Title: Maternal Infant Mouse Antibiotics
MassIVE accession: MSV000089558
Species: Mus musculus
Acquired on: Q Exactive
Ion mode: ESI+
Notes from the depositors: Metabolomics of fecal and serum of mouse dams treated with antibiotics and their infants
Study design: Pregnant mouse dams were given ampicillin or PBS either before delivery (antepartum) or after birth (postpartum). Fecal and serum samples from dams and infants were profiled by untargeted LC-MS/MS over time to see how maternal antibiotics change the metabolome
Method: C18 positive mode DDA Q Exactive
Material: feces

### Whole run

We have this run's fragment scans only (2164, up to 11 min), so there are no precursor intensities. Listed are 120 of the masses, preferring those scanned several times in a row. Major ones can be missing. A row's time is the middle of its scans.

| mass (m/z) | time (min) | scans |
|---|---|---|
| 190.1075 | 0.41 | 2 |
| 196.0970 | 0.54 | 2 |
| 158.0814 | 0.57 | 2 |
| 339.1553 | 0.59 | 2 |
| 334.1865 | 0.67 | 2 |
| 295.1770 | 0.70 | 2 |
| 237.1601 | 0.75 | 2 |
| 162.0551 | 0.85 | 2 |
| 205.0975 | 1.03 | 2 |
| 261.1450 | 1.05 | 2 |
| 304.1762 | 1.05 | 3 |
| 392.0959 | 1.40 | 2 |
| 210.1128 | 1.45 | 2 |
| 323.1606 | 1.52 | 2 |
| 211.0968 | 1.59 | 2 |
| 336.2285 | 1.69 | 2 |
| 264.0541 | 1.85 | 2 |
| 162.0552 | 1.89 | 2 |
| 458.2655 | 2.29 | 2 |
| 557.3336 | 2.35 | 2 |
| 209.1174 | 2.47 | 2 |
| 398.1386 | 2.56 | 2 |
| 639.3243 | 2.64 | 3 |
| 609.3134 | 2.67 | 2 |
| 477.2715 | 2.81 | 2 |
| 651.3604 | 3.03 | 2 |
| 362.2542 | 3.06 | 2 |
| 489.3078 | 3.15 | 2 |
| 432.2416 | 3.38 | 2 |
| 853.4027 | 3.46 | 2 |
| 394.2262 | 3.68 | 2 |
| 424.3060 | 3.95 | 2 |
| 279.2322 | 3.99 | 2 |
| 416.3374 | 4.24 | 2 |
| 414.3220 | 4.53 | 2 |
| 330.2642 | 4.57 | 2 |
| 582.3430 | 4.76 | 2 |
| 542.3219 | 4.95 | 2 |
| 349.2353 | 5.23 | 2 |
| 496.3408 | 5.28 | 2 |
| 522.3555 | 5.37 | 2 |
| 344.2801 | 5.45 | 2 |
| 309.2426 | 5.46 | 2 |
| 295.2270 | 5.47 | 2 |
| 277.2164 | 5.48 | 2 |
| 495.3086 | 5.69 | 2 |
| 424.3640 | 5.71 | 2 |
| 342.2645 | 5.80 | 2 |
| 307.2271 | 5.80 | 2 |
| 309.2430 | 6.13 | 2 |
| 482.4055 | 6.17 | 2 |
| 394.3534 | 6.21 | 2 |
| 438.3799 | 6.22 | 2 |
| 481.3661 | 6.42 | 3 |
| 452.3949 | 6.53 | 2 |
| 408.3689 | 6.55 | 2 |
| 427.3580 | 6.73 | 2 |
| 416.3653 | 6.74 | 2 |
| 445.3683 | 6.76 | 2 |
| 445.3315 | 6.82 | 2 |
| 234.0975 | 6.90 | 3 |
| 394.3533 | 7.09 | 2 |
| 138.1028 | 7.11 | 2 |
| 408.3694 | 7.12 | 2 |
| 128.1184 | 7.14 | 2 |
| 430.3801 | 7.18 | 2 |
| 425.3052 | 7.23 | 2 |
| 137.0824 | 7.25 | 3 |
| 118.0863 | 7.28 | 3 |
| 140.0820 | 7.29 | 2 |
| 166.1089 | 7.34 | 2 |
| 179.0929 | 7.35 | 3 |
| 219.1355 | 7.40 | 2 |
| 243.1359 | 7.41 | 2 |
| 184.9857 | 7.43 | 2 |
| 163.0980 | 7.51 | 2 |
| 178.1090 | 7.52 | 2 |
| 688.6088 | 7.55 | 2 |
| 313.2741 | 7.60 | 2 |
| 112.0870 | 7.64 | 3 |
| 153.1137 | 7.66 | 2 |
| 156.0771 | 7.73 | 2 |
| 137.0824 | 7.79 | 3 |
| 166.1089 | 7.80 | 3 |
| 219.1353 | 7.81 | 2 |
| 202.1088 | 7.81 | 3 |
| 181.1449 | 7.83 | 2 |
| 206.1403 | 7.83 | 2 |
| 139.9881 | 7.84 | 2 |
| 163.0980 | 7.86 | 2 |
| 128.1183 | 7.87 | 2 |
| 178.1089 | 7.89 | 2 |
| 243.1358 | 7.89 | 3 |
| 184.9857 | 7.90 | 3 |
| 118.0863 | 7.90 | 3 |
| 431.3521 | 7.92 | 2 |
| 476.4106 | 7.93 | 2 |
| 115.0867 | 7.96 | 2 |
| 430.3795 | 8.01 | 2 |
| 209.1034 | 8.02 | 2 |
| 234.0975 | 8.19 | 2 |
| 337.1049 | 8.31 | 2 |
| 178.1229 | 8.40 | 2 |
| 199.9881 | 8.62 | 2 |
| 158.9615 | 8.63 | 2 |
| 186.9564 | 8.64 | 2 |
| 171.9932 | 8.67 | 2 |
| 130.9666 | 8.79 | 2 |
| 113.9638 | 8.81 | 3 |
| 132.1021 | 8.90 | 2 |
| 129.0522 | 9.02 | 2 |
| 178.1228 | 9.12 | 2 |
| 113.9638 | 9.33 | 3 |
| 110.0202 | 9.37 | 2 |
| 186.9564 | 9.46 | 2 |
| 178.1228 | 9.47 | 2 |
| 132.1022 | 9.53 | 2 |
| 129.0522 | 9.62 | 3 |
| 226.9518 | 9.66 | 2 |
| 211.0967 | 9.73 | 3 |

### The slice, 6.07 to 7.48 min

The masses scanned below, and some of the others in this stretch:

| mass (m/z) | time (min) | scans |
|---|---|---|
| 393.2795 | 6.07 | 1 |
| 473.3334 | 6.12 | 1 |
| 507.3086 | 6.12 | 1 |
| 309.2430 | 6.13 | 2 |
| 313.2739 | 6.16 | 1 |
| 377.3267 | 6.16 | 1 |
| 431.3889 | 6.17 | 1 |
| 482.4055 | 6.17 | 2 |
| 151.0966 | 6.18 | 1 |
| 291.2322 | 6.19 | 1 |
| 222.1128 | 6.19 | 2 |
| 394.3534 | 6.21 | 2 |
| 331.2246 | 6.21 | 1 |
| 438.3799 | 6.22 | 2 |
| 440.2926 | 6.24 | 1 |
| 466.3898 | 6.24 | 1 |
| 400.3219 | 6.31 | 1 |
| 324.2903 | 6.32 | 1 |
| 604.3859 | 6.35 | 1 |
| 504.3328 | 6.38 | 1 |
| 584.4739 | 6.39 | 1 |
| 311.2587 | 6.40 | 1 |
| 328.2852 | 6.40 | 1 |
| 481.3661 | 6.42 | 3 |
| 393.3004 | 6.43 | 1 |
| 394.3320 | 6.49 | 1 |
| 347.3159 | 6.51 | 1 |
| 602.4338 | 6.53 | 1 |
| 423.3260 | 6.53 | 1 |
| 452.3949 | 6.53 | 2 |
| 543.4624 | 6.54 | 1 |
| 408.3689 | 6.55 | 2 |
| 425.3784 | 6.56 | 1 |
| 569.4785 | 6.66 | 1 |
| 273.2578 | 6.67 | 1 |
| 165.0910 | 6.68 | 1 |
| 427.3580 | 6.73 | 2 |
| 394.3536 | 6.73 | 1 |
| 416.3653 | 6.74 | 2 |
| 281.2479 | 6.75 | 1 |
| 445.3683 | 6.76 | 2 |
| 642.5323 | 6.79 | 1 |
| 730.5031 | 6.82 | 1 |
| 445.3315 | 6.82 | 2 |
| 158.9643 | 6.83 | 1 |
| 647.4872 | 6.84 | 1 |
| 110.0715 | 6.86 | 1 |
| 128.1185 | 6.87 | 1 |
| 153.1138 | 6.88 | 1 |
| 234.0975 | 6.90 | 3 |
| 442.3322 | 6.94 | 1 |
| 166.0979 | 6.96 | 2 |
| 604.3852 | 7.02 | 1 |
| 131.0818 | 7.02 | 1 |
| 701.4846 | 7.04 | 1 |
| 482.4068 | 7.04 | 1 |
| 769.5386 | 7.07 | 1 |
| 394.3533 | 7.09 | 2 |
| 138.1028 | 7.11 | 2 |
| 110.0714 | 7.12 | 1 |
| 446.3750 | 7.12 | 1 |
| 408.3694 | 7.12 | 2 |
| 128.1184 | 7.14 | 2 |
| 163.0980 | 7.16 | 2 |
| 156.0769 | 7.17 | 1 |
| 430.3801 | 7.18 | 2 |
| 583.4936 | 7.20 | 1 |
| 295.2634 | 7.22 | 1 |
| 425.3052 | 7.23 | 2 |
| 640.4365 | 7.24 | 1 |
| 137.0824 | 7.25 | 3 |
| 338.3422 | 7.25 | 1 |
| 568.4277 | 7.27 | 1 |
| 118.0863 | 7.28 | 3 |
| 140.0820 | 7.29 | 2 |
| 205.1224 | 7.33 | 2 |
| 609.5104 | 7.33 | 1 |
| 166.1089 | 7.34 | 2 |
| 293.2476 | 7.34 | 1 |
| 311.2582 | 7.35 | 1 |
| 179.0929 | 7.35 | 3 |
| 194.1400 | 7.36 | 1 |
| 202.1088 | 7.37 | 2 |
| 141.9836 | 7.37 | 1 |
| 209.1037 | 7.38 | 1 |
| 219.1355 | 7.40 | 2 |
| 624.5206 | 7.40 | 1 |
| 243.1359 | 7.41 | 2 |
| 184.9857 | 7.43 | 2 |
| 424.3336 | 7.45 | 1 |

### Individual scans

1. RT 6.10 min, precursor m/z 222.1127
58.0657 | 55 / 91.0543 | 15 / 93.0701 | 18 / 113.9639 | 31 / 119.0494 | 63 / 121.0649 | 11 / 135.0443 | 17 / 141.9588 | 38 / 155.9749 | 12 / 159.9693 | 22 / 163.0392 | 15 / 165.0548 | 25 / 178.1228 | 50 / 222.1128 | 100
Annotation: The ion is C12H16NO3+. (p = 1.00).
Assigned peaks: 222.1128 C12H16NO3+ (precursor); 178.1228 C11H16NO+ loss of CO2; 165.0548 C9H9O3+ loss of C3H7N; 163.0392 C9H7O3+ loss of C3H9N; 135.0443 C8H7O2+ loss of C4H9NO; 121.0649 C8H9O+; 119.0494 C8H7O+; 93.0701 C7H9+; 91.0543 C7H7+; 58.0657 C3H8N+

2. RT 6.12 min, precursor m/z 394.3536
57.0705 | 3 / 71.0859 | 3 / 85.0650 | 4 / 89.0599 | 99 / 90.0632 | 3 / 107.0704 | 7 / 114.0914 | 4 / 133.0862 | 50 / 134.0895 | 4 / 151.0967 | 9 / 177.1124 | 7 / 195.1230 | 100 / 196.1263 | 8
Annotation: Likely formula C21H44O5 ([M+NH4]+, ion C21H48NO5+). (p = 0.98).
Assigned peaks: 195.1230 C8H19O5+; 151.0967 C6H15O4+; 107.0704 C4H11O3+
Candidates for C21H44O5 [M+NH4]+, with the chance of each: 2-[2-[2-(2-tridecoxyethoxy)ethoxy]ethoxy]ethanol, CCCCCCCCCCCCCOCCOCCOCCOCCO (0.13); 2-[2-[2-(2-tridecan-7-yloxyethoxy)ethoxy]ethoxy]ethanol, CCCCCCC(CCCCCC)OCCOCCOCCOCCO (0.06); CCCCCCCCCCCC(C)OCCOCCOCCOCCO (in silico) (0.04); other (0.77)

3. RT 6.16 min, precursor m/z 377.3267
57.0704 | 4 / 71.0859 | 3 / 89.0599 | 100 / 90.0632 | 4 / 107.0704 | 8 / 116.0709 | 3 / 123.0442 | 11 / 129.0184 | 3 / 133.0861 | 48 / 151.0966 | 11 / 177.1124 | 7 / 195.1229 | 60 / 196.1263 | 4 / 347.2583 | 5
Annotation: Comes out with scan 2, and together they fit one molecule, C21H44O5, as [M+NH4]+ there and [M+H]+ here. [M+H]+ of C21H44O5; a weak lead is 2-[2-[2-(2-tridecoxyethoxy)ethoxy]ethoxy]ethanol, CCCCCCCCCCCCCOCCOCCOCCOCCO or something close to it. (p = 0.59). Class: Organooxygen compounds.
Assigned peaks: 195.1229 C8H19O5+; 151.0966 C6H15O4+; 107.0704 C4H11O3+

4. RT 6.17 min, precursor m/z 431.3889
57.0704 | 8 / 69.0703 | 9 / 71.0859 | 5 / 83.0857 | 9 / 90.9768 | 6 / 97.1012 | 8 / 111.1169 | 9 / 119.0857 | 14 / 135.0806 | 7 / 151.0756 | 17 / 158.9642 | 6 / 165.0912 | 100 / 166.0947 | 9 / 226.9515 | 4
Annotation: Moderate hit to alpha-Tocopherol, Cc1c(C)c2c(c(C)c1O)CCC(C)(CCCC(C)CCCC(C)CCCC(C)C)O2; C29H50O2 as [M+H]+. The formula is firmer than the structure. Branching and double-bond position are not determined by this spectrum. Belongs to Lipids and lipid-like molecules / Prenol lipids.
Assigned peaks: 165.0912 C10H13O2+; 111.1169 C8H15+; 97.1012 C7H13+; 83.0857 C6H11+; 71.0859 C5H11+; 57.0704 C4H9+

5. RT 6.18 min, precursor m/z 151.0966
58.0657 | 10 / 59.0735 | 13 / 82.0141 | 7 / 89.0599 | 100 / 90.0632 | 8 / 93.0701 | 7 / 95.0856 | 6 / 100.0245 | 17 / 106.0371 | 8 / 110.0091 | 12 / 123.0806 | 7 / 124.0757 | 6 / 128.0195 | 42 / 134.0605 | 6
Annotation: The ion is C6H15O4+. (p = 0.99). Class: Organooxygen compounds. May be an in-source fragment.
Assigned peaks: 89.0599 C4H9O2+ loss of C2H6O2

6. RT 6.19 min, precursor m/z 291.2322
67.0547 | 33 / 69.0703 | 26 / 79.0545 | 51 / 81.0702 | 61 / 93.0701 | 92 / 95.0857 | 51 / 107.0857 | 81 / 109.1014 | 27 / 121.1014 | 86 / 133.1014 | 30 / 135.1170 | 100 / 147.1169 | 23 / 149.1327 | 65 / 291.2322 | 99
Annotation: The ion is C19H31O2+. (p = 1.00). Class: Fatty Acyls.
Assigned peaks: 291.2322 C19H31O2+ (precursor); 149.1327 C11H17+; 147.1169 C11H15+; 135.1170 C10H15+; 133.1014 C10H13+; 109.1014 C8H13+; 107.0857 C8H11+; 95.0857 C7H11+; 93.0701 C7H9+; 81.0702 C6H9+; 79.0545 C6H7+; 69.0703 C5H9+; 67.0547 C5H7+

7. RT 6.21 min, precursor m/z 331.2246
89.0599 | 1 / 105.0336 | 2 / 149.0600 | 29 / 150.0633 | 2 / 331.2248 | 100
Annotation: The ion is C19H32NaO3+. This ion alone may not settle the call. (p = 0.92).
Assigned peaks: 331.2248 C19H32NaO3+ (precursor); 149.0600 C9H9O2+; 105.0336 C7H5O+

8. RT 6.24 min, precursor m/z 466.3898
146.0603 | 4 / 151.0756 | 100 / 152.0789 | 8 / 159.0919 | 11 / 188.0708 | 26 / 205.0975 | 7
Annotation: Likely formula C28H48O4 ([M+NH4]+, ion C28H52NO4+). (p = 0.92).
Assigned peaks: 151.0756 C9H11O2+

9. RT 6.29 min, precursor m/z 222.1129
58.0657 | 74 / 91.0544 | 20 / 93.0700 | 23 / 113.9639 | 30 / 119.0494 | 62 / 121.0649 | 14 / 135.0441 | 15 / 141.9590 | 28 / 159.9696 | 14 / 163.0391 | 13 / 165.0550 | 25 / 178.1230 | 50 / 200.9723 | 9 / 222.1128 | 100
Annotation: The ion is C12H16NO3+. (p = 1.00).
Assigned peaks: 222.1128 C12H16NO3+ (precursor); 178.1230 C11H16NO+ loss of CO2; 165.0550 C9H9O3+ loss of C3H7N; 163.0391 C9H7O3+ loss of C3H9N; 135.0441 C8H7O2+ loss of C4H9NO; 121.0649 C8H9O+; 119.0494 C8H7O+; 93.0700 C7H9+; 91.0544 C7H7+; 58.0657 C3H8N+

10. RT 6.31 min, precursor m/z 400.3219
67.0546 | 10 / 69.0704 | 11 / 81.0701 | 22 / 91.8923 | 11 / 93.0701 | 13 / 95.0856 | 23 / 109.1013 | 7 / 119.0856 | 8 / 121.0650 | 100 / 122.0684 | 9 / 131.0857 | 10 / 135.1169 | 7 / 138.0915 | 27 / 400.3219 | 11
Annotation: C26H41NO2, [M+H]+: FA 18:2 amide of tyramine or an isomer (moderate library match). Double-bond position and branching are not determined.
Assigned peaks: 400.3219 C26H42NO2+ (precursor); 138.0915 C8H12NO+; 135.1169 C10H15+; 121.0650 C8H9O+; 119.0856 C9H11+; 109.1013 C8H13+; 95.0856 C7H11+; 93.0701 C7H9+; 81.0701 C6H9+; 69.0704 C5H9+; 67.0546 C5H7+

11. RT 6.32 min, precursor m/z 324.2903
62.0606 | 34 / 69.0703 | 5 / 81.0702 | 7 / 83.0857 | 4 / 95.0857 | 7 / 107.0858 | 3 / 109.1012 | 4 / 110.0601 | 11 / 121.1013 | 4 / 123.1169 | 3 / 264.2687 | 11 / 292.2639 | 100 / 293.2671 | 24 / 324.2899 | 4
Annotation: The ion is C20H38NO2+. (p = 1.00).
Assigned peaks: 324.2899 C20H38NO2+ (precursor); 292.2639 C19H34NO+ loss of CH4O; 264.2687 C18H34N+ loss of C2H4O2; 110.0601 C6H8NO+; 95.0857 C7H11+; 83.0857 C6H11+; 81.0702 C6H9+; 69.0703 C5H9+; 62.0606 C2H8NO+

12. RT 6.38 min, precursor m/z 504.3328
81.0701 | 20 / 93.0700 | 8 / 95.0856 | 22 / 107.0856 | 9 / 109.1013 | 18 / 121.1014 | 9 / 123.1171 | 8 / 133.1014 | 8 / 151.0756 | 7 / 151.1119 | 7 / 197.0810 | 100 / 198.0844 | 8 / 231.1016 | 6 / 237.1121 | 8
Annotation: The ion is C29H46NO6+. (p = 0.92).
Assigned peaks: 237.1121 C13H17O4+; 231.1016 C14H15O3+; 197.0810 C10H13O4+; 151.1119 C10H15O+; 151.0756 C9H11O2+; 133.1014 C10H13+; 123.1171 C9H15+; 109.1013 C8H13+; 107.0856 C8H11+; 95.0856 C7H11+; 93.0700 C7H9+; 81.0701 C6H9+

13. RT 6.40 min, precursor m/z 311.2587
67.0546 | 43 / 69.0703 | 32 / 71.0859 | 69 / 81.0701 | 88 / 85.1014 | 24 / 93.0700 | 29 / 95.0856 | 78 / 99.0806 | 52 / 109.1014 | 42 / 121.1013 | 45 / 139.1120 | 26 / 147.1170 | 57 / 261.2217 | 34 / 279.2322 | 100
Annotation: The ion is C19H35O3+. (p = 1.00).
Assigned peaks: 279.2322 C18H31O2+ loss of CH4O; 261.2217 C18H29O+; 147.1170 C11H15+; 139.1120 C9H15O+; 109.1014 C8H13+; 99.0806 C6H11O+; 95.0856 C7H11+; 93.0700 C7H9+; 85.1014 C6H13+; 81.0701 C6H9+; 71.0859 C5H11+; 69.0703 C5H9+; 67.0546 C5H7+

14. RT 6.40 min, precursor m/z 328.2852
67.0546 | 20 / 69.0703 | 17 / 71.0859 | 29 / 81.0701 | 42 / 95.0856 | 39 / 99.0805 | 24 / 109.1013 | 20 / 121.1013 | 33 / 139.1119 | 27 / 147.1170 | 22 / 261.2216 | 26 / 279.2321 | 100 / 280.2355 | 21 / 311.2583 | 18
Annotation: A weak lead: FA 18:2;O methyl ester, C19H34O3, [M+NH4]+. (p = 0.58).
Assigned peaks: 311.2583 C19H35O3+ loss of NH3; 279.2321 C18H31O2+; 261.2216 C18H29O+; 147.1170 C11H15+; 139.1119 C9H15O+; 109.1013 C8H13+; 99.0805 C6H11O+; 95.0856 C7H11+; 81.0701 C6H9+; 71.0859 C5H11+; 69.0703 C5H9+; 67.0546 C5H7+

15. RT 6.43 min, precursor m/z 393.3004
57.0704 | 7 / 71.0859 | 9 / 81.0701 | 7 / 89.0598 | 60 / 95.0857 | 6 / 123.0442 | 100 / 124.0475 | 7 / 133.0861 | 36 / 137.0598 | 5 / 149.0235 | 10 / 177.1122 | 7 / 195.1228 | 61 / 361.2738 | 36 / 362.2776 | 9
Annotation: Likely formula C24H40O4 ([M+H]+, ion C24H41O4+). (p = 0.92).
Assigned peaks: 361.2738 C23H37O3+ loss of CH4O; 149.0235 C8H5O3+; 137.0598 C8H9O2+; 123.0442 C7H7O2+; 95.0857 C7H11+; 81.0701 C6H9+; 71.0859 C5H11+; 57.0704 C4H9+

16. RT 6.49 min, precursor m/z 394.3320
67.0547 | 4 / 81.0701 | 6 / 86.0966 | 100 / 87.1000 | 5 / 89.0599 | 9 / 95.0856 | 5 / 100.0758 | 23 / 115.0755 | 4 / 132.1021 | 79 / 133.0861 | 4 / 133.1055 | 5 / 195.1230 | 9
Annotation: C24H43NO3, seen as [M+H]+: FA 18:2 amide of leucine. The chain is known only by its carbons and double bonds. Belongs to N-acyl amide.
Assigned peaks: 132.1021 C6H14NO2+; 95.0856 C7H11+; 86.0966 C5H12N+; 81.0701 C6H9+; 67.0547 C5H7+

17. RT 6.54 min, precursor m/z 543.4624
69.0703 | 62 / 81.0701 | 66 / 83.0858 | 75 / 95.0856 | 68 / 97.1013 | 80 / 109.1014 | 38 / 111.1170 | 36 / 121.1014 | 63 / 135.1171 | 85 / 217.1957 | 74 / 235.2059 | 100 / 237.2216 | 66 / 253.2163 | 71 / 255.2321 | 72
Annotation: C32H63O6+ fits the precursor's mass; [M+H]+ of C32H62O6. Structure not assigned.
Assigned peaks: 255.2321 C16H31O2+; 253.2163 C16H29O2+; 237.2216 C16H29O+; 235.2059 C16H27O+; 217.1957 C16H25+; 135.1171 C10H15+; 111.1170 C8H15+; 109.1014 C8H13+; 97.1013 C7H13+; 95.0856 C7H11+; 83.0858 C6H11+; 81.0701 C6H9+; 69.0703 C5H9+

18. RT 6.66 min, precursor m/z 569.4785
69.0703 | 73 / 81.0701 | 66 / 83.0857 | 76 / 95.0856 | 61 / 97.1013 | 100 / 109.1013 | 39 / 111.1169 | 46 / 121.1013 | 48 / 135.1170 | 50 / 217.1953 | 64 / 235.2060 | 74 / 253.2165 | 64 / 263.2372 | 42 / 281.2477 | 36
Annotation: Tentative composition C34H65O6+. (p = 0.85).
Assigned peaks: 281.2477 C18H33O2+; 263.2372 C18H31O+; 253.2165 C16H29O2+; 235.2060 C16H27O+; 217.1953 C16H25+; 135.1170 C10H15+; 111.1169 C8H15+; 109.1013 C8H13+; 97.1013 C7H13+; 95.0856 C7H11+; 83.0857 C6H11+; 81.0701 C6H9+; 69.0703 C5H9+

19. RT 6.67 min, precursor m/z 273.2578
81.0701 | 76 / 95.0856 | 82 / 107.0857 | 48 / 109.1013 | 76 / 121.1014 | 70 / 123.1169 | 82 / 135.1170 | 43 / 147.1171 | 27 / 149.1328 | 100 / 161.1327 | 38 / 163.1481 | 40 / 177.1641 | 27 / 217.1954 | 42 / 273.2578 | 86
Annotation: The ion is C20H33+. (p = 1.00).
Assigned peaks: 273.2578 C20H33+ (precursor); 217.1954 C16H25+ loss of C4H8; 177.1641 C13H21+ loss of C7H12; 163.1481 C12H19+; 161.1327 C12H17+; 149.1328 C11H17+; 147.1171 C11H15+; 135.1170 C10H15+; 123.1169 C9H15+; 109.1013 C8H13+; 107.0857 C8H11+; 95.0856 C7H11+; 81.0701 C6H9+

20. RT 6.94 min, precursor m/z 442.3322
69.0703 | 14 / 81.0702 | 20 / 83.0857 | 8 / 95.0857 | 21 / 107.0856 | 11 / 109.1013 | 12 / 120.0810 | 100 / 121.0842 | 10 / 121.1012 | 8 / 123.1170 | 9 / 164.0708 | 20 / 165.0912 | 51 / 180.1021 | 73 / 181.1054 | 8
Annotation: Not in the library, but it fragments like FA 18:2 amide of phenylalanine offset by +14.0157 = +CH2. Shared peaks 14, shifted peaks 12. Formula C28H43NO3, [M+H]+. The link is tentative.
Assigned peaks: 180.1021 C10H14NO2+; 123.1170 C9H15+; 120.0810 C8H10N+; 109.1013 C8H13+; 107.0856 C8H11+; 95.0857 C7H11+; 83.0857 C6H11+; 81.0702 C6H9+; 69.0703 C5H9+

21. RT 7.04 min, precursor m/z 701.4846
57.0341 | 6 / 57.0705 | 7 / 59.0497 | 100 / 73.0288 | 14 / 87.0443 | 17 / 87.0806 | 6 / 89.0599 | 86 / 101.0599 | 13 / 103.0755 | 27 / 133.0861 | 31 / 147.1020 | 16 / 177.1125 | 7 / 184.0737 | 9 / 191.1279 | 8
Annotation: Tentative composition C38H69O11+. (p = 0.51).
Assigned peaks: 191.1279 C9H19O4+; 147.1020 C7H15O3+; 103.0755 C5H11O2+; 101.0599 C5H9O2+; 87.0806 C5H11O+; 87.0443 C4H7O2+; 73.0288 C3H5O2+; 59.0497 C3H7O+; 57.0705 C4H9+; 57.0341 C3H5O+

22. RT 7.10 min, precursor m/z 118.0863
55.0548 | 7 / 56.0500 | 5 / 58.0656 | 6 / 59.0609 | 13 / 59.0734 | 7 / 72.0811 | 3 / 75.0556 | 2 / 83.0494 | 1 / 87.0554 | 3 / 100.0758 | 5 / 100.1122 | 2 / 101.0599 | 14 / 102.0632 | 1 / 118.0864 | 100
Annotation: The ion is C5H12NO2+. (p = 1.00).
Assigned peaks: 118.0864 C5H12NO2+ (precursor); 101.0599 C5H9O2+ loss of NH3; 100.0758 C5H10NO+ loss of H2O; 83.0494 C5H7O+ loss of H2O + NH3; 72.0811 C4H10N+ loss of CH2O2; 58.0656 C3H8N+ loss of C2H4O2; 56.0500 C3H6N+ loss of C2H6O2; 55.0548 C4H7+ loss of CH5NO2

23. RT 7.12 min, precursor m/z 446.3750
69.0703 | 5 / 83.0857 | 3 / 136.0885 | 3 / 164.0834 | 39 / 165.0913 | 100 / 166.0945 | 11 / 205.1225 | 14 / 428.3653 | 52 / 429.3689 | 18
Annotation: Level 4: C27H47N3O2 | [M+H]+.
Assigned peaks: 428.3653 C27H46N3O+ loss of H2O; 205.1225 C13H17O2+; 165.0913 C10H13O2+; 164.0834 C10H12O2+•; 69.0703 C5H9+

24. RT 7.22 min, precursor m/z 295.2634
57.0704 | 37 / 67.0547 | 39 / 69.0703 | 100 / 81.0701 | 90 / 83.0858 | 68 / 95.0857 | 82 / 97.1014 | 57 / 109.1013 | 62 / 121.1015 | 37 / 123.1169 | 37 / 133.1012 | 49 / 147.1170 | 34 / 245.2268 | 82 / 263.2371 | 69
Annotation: A weak lead: FA 18:1;O methyl ester, C19H36O3, [M+H-H2O]+. (p = 0.66).
Assigned peaks: 263.2371 C18H31O+ loss of CH4O; 245.2268 C18H29+; 147.1170 C11H15+; 133.1012 C10H13+; 123.1169 C9H15+; 109.1013 C8H13+; 97.1014 C7H13+; 95.0857 C7H11+; 83.0858 C6H11+; 81.0701 C6H9+; 69.0703 C5H9+; 67.0547 C5H7+; 57.0704 C4H9+

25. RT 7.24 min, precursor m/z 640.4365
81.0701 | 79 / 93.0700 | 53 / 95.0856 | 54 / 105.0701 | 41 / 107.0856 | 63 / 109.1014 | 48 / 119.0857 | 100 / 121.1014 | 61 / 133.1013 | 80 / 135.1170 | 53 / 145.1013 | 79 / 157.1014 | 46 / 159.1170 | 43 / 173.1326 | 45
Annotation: Tentative composition C42H58NO4+. (p = 0.72).
Assigned peaks: 173.1326 C13H17+; 159.1170 C12H15+; 157.1014 C12H13+; 145.1013 C11H13+; 135.1170 C10H15+; 133.1013 C10H13+; 119.0857 C9H11+; 109.1014 C8H13+; 107.0856 C8H11+; 105.0701 C8H9+; 95.0856 C7H11+; 93.0700 C7H9+; 81.0701 C6H9+

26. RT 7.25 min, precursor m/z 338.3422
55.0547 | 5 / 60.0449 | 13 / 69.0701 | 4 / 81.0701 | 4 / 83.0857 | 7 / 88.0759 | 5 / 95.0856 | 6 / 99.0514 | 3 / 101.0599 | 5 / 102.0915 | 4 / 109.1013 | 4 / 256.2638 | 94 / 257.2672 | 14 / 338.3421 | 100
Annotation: Likely N-cyclohexylhexadecanamide, CCCCCCCCCCCCCCCC(=O)NC1CCCCC1 or a close isomer (C22H43NO, [M+H]+). (p = 0.71). Class: Fatty Acyls.
Assigned peaks: 338.3421 C22H44NO+ (precursor); 256.2638 C16H34NO+ loss of C6H10; 109.1013 C8H13+; 95.0856 C7H11+; 88.0759 C4H10NO+; 83.0857 C6H11+; 69.0701 C5H9+; 60.0449 C2H6NO+; 55.0547 C4H7+

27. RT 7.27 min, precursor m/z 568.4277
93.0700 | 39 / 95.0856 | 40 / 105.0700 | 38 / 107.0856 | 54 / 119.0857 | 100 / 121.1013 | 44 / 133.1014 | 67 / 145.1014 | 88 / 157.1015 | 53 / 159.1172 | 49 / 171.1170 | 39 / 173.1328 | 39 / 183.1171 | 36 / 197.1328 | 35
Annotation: Tentative composition C36H59NO2P+. This ion alone may not settle the call.

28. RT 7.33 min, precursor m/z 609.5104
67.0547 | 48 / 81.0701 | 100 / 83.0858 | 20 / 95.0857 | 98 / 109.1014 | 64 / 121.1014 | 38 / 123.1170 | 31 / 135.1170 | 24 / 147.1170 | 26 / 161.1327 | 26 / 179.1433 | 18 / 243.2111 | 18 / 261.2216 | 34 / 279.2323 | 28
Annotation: Tentative composition C37H69O6+. (p = 0.74).
Assigned peaks: 279.2323 C18H31O2+; 261.2216 C18H29O+; 243.2111 C18H27+; 179.1433 C12H19O+; 161.1327 C12H17+; 147.1170 C11H15+; 135.1170 C10H15+; 123.1170 C9H15+; 109.1014 C8H13+; 95.0857 C7H11+; 83.0858 C6H11+; 81.0701 C6H9+; 67.0547 C5H7+

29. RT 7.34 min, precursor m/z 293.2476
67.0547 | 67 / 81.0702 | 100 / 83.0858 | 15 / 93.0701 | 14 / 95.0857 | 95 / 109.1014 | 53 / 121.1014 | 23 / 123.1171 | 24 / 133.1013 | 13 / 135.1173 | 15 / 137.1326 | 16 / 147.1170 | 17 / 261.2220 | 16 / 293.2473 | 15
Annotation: A weak lead: FA 18:3 methyl ester, C19H32O2, [M+H]+. (p = 0.83).
Assigned peaks: 293.2473 C19H33O2+ (precursor); 261.2220 C18H29O+ loss of CH4O; 147.1170 C11H15+; 137.1326 C10H17+; 135.1173 C10H15+; 133.1013 C10H13+; 123.1171 C9H15+; 109.1014 C8H13+; 95.0857 C7H11+; 93.0701 C7H9+; 83.0858 C6H11+; 81.0702 C6H9+; 67.0547 C5H7+

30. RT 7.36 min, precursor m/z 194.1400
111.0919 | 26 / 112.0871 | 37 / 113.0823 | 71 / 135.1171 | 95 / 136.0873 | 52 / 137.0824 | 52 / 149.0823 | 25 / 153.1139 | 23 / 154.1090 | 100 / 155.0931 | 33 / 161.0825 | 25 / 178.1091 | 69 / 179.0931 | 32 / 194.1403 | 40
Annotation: Tentative composition C9H16N5+. (p = 0.57).
Assigned peaks: 194.1403 C9H16N5+ (precursor); 178.1091 C8H12N5+ loss of CH4; 154.1090 C6H12N5+ loss of C3H4; 153.1139 C7H13N4+ loss of C2H3N; 149.0823 C7H9N4+ loss of C2H7N; 137.0824 C6H9N4+ loss of C3H7N; 136.0873 C7H10N3+ loss of C2H6N2; 113.0823 C4H9N4+ loss of C5H7N; 112.0871 C5H10N3+ loss of C4H6N2; 111.0919 C6H11N2+ loss of C3H5N3

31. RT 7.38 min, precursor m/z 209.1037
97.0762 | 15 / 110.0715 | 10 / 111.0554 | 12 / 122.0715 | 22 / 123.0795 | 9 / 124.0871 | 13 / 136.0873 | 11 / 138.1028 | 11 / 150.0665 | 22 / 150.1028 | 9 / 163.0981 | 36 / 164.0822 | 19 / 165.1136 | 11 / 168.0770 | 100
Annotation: Tentative composition C9H13N4O2+. (p = 0.88).
Assigned peaks: 168.0770 C7H10N3O2+ loss of C2H3N; 165.1136 C8H13N4+ loss of CO2; 164.0822 C8H10N3O+ loss of CH3NO; 163.0981 C8H11N4+ loss of CH2O2; 150.1028 C8H12N3+ loss of CHNO2; 150.0665 C7H8N3O+ loss of C2H5NO; 138.1028 C7H12N3+ loss of C2HNO2; 136.0873 C7H10N3+ loss of C2H3NO2; 124.0871 C6H10N3+ loss of C3H3NO2; 122.0715 C6H8N3+ loss of C3H5NO2; 111.0554 C5H7N2O+ loss of C4H6N2O; 110.0715 C5H8N3+ loss of C4H5NO2; 97.0762 C5H9N2+

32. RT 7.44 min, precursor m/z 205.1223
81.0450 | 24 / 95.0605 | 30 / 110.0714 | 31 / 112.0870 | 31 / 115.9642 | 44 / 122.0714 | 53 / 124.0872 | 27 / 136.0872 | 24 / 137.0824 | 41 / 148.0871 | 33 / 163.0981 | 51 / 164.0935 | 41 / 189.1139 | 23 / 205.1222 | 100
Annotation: Tentative composition C13H17O2+. The call may need more than this one scan. Much of the strong signal is not assigned to this ion.

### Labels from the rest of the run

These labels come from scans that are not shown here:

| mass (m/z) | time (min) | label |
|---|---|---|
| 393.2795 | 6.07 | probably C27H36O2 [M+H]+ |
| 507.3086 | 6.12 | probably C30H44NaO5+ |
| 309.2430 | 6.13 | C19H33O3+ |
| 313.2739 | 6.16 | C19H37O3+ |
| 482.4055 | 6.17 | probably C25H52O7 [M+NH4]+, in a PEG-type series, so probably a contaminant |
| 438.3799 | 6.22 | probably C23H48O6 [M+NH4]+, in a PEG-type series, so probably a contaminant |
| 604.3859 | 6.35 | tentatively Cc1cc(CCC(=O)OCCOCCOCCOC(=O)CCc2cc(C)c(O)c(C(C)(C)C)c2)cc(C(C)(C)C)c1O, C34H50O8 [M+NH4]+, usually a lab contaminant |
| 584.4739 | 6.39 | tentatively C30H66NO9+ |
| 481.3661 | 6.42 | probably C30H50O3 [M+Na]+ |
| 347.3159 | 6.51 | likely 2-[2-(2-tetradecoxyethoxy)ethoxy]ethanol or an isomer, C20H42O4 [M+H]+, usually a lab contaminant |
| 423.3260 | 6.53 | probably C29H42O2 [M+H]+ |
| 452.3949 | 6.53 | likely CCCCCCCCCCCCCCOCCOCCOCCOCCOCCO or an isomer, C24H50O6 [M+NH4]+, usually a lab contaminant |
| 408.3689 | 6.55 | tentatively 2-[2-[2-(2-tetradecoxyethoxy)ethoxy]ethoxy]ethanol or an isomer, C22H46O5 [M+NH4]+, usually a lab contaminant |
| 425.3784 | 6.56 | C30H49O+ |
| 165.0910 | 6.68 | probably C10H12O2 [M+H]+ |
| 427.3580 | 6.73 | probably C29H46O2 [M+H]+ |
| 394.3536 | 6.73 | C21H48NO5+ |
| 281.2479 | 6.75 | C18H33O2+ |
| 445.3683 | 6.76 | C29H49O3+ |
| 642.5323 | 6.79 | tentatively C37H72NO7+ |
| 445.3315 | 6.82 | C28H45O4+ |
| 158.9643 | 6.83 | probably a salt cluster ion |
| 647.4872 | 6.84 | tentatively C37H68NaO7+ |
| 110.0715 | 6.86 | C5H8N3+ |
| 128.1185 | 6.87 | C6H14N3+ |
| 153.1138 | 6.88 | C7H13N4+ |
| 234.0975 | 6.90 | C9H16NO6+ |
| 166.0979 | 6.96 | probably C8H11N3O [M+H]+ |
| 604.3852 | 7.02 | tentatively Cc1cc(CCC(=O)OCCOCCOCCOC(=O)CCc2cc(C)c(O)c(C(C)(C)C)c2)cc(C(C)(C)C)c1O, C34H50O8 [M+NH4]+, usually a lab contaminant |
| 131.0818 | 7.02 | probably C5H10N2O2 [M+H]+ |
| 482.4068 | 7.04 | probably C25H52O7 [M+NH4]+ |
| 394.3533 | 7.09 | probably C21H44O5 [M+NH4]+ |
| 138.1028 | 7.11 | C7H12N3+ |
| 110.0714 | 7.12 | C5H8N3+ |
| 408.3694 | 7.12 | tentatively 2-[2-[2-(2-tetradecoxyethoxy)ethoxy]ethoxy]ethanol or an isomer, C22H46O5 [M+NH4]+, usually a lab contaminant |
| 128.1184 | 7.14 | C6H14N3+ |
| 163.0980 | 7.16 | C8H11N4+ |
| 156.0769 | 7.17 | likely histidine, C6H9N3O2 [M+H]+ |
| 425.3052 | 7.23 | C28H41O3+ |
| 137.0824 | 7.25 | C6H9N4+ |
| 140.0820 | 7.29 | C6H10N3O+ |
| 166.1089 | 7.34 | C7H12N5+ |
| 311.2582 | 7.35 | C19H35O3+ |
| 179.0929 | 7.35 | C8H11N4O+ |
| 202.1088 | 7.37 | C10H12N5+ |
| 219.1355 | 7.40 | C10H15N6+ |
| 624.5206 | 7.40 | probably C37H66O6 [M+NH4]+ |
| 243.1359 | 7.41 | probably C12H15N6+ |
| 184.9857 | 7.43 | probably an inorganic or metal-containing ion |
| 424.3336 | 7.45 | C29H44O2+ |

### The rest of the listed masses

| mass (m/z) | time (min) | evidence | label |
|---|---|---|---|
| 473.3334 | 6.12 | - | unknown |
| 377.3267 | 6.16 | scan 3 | tentatively 2-[2-[2-(2-tridecoxyethoxy)ethoxy]ethoxy]ethanol or an isomer, C21H44O5 [M+H]+, usually a lab contaminant |
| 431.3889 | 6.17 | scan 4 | tentatively alpha-Tocopherol or an isomer, C29H50O2 [M+H]+ |
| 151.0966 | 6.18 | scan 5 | C6H15O4+ |
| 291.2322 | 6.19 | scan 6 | C19H31O2+ |
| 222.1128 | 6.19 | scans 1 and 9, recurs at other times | C12H16NO3+ (perhaps background, or a peak's tail) |
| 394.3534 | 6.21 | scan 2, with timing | probably [M+NH4]+ of the molecule that gives 377.3267 (C21H44O5), usually a lab contaminant |
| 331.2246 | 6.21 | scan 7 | probably C19H32NaO3+ |
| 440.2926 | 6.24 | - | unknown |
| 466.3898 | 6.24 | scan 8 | probably C28H48O4 [M+NH4]+ |
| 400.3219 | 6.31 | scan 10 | tentatively FA 18:2 amide of tyramine or an isomer, C26H41NO2 [M+H]+ |
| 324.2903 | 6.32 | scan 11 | C20H38NO2+ |
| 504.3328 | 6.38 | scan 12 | C29H46NO6+ |
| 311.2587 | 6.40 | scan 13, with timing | probably [M+H]+ of the molecule that gives 328.2852 (tentatively FA 18:2;O methyl ester) |
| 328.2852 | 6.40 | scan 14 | tentatively FA 18:2;O methyl ester, C19H34O3 [M+NH4]+ |
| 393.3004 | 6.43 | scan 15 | probably C24H40O4 [M+H]+ |
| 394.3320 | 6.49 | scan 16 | putatively FA 18:2 amide of leucine, C24H43NO3 [M+H]+ |
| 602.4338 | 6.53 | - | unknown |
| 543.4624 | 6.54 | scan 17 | probably C32H62O6 [M+H]+ |
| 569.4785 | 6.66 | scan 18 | tentatively C34H65O6+ |
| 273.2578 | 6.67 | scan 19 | C20H33+ |
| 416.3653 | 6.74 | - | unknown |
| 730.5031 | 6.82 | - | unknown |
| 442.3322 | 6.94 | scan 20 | probably C28H43NO3 [M+H]+ |
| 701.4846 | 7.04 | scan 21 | tentatively C38H69O11+ |
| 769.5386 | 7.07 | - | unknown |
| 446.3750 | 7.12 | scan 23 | probably C27H47N3O2 [M+H]+ |
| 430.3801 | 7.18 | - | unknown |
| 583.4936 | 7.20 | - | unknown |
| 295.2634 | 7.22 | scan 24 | tentatively FA 18:1;O methyl ester, C19H36O3 [M+H-H2O]+ |
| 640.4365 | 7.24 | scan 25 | tentatively C42H58NO4+ |
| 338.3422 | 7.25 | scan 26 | likely N-cyclohexylhexadecanamide or an isomer, C22H43NO [M+H]+, usually a lab contaminant |
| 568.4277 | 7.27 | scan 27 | tentatively C36H59NO2P+ |
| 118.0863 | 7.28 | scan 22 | C5H12NO2+ |
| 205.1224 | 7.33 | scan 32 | tentatively C13H17O2+ (the spectrum may be mixed) |
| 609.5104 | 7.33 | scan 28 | tentatively C37H69O6+ |
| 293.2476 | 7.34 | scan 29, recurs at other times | tentatively FA 18:3 methyl ester, C19H32O2 [M+H]+ (perhaps background, or a peak's tail) |
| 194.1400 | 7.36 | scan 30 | tentatively C9H16N5+ |
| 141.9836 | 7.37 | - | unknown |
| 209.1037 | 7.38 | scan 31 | tentatively C9H13N4O2+ |

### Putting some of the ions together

- At 6.16 min, 2 masses probably come from one molecule, tentatively 2-[2-[2-(2-tridecoxyethoxy)ethoxy]ethoxy]ethanol or an isomer (C21H44O5), usually a lab contaminant: 377.3267 [M+H]+ and 394.3534 [M+NH4]+.
- At 6.40 min, 2 masses probably come from one molecule, tentatively FA 18:2;O methyl ester (C19H34O3): 328.2852 [M+NH4]+ and 311.2587 [M+H]+.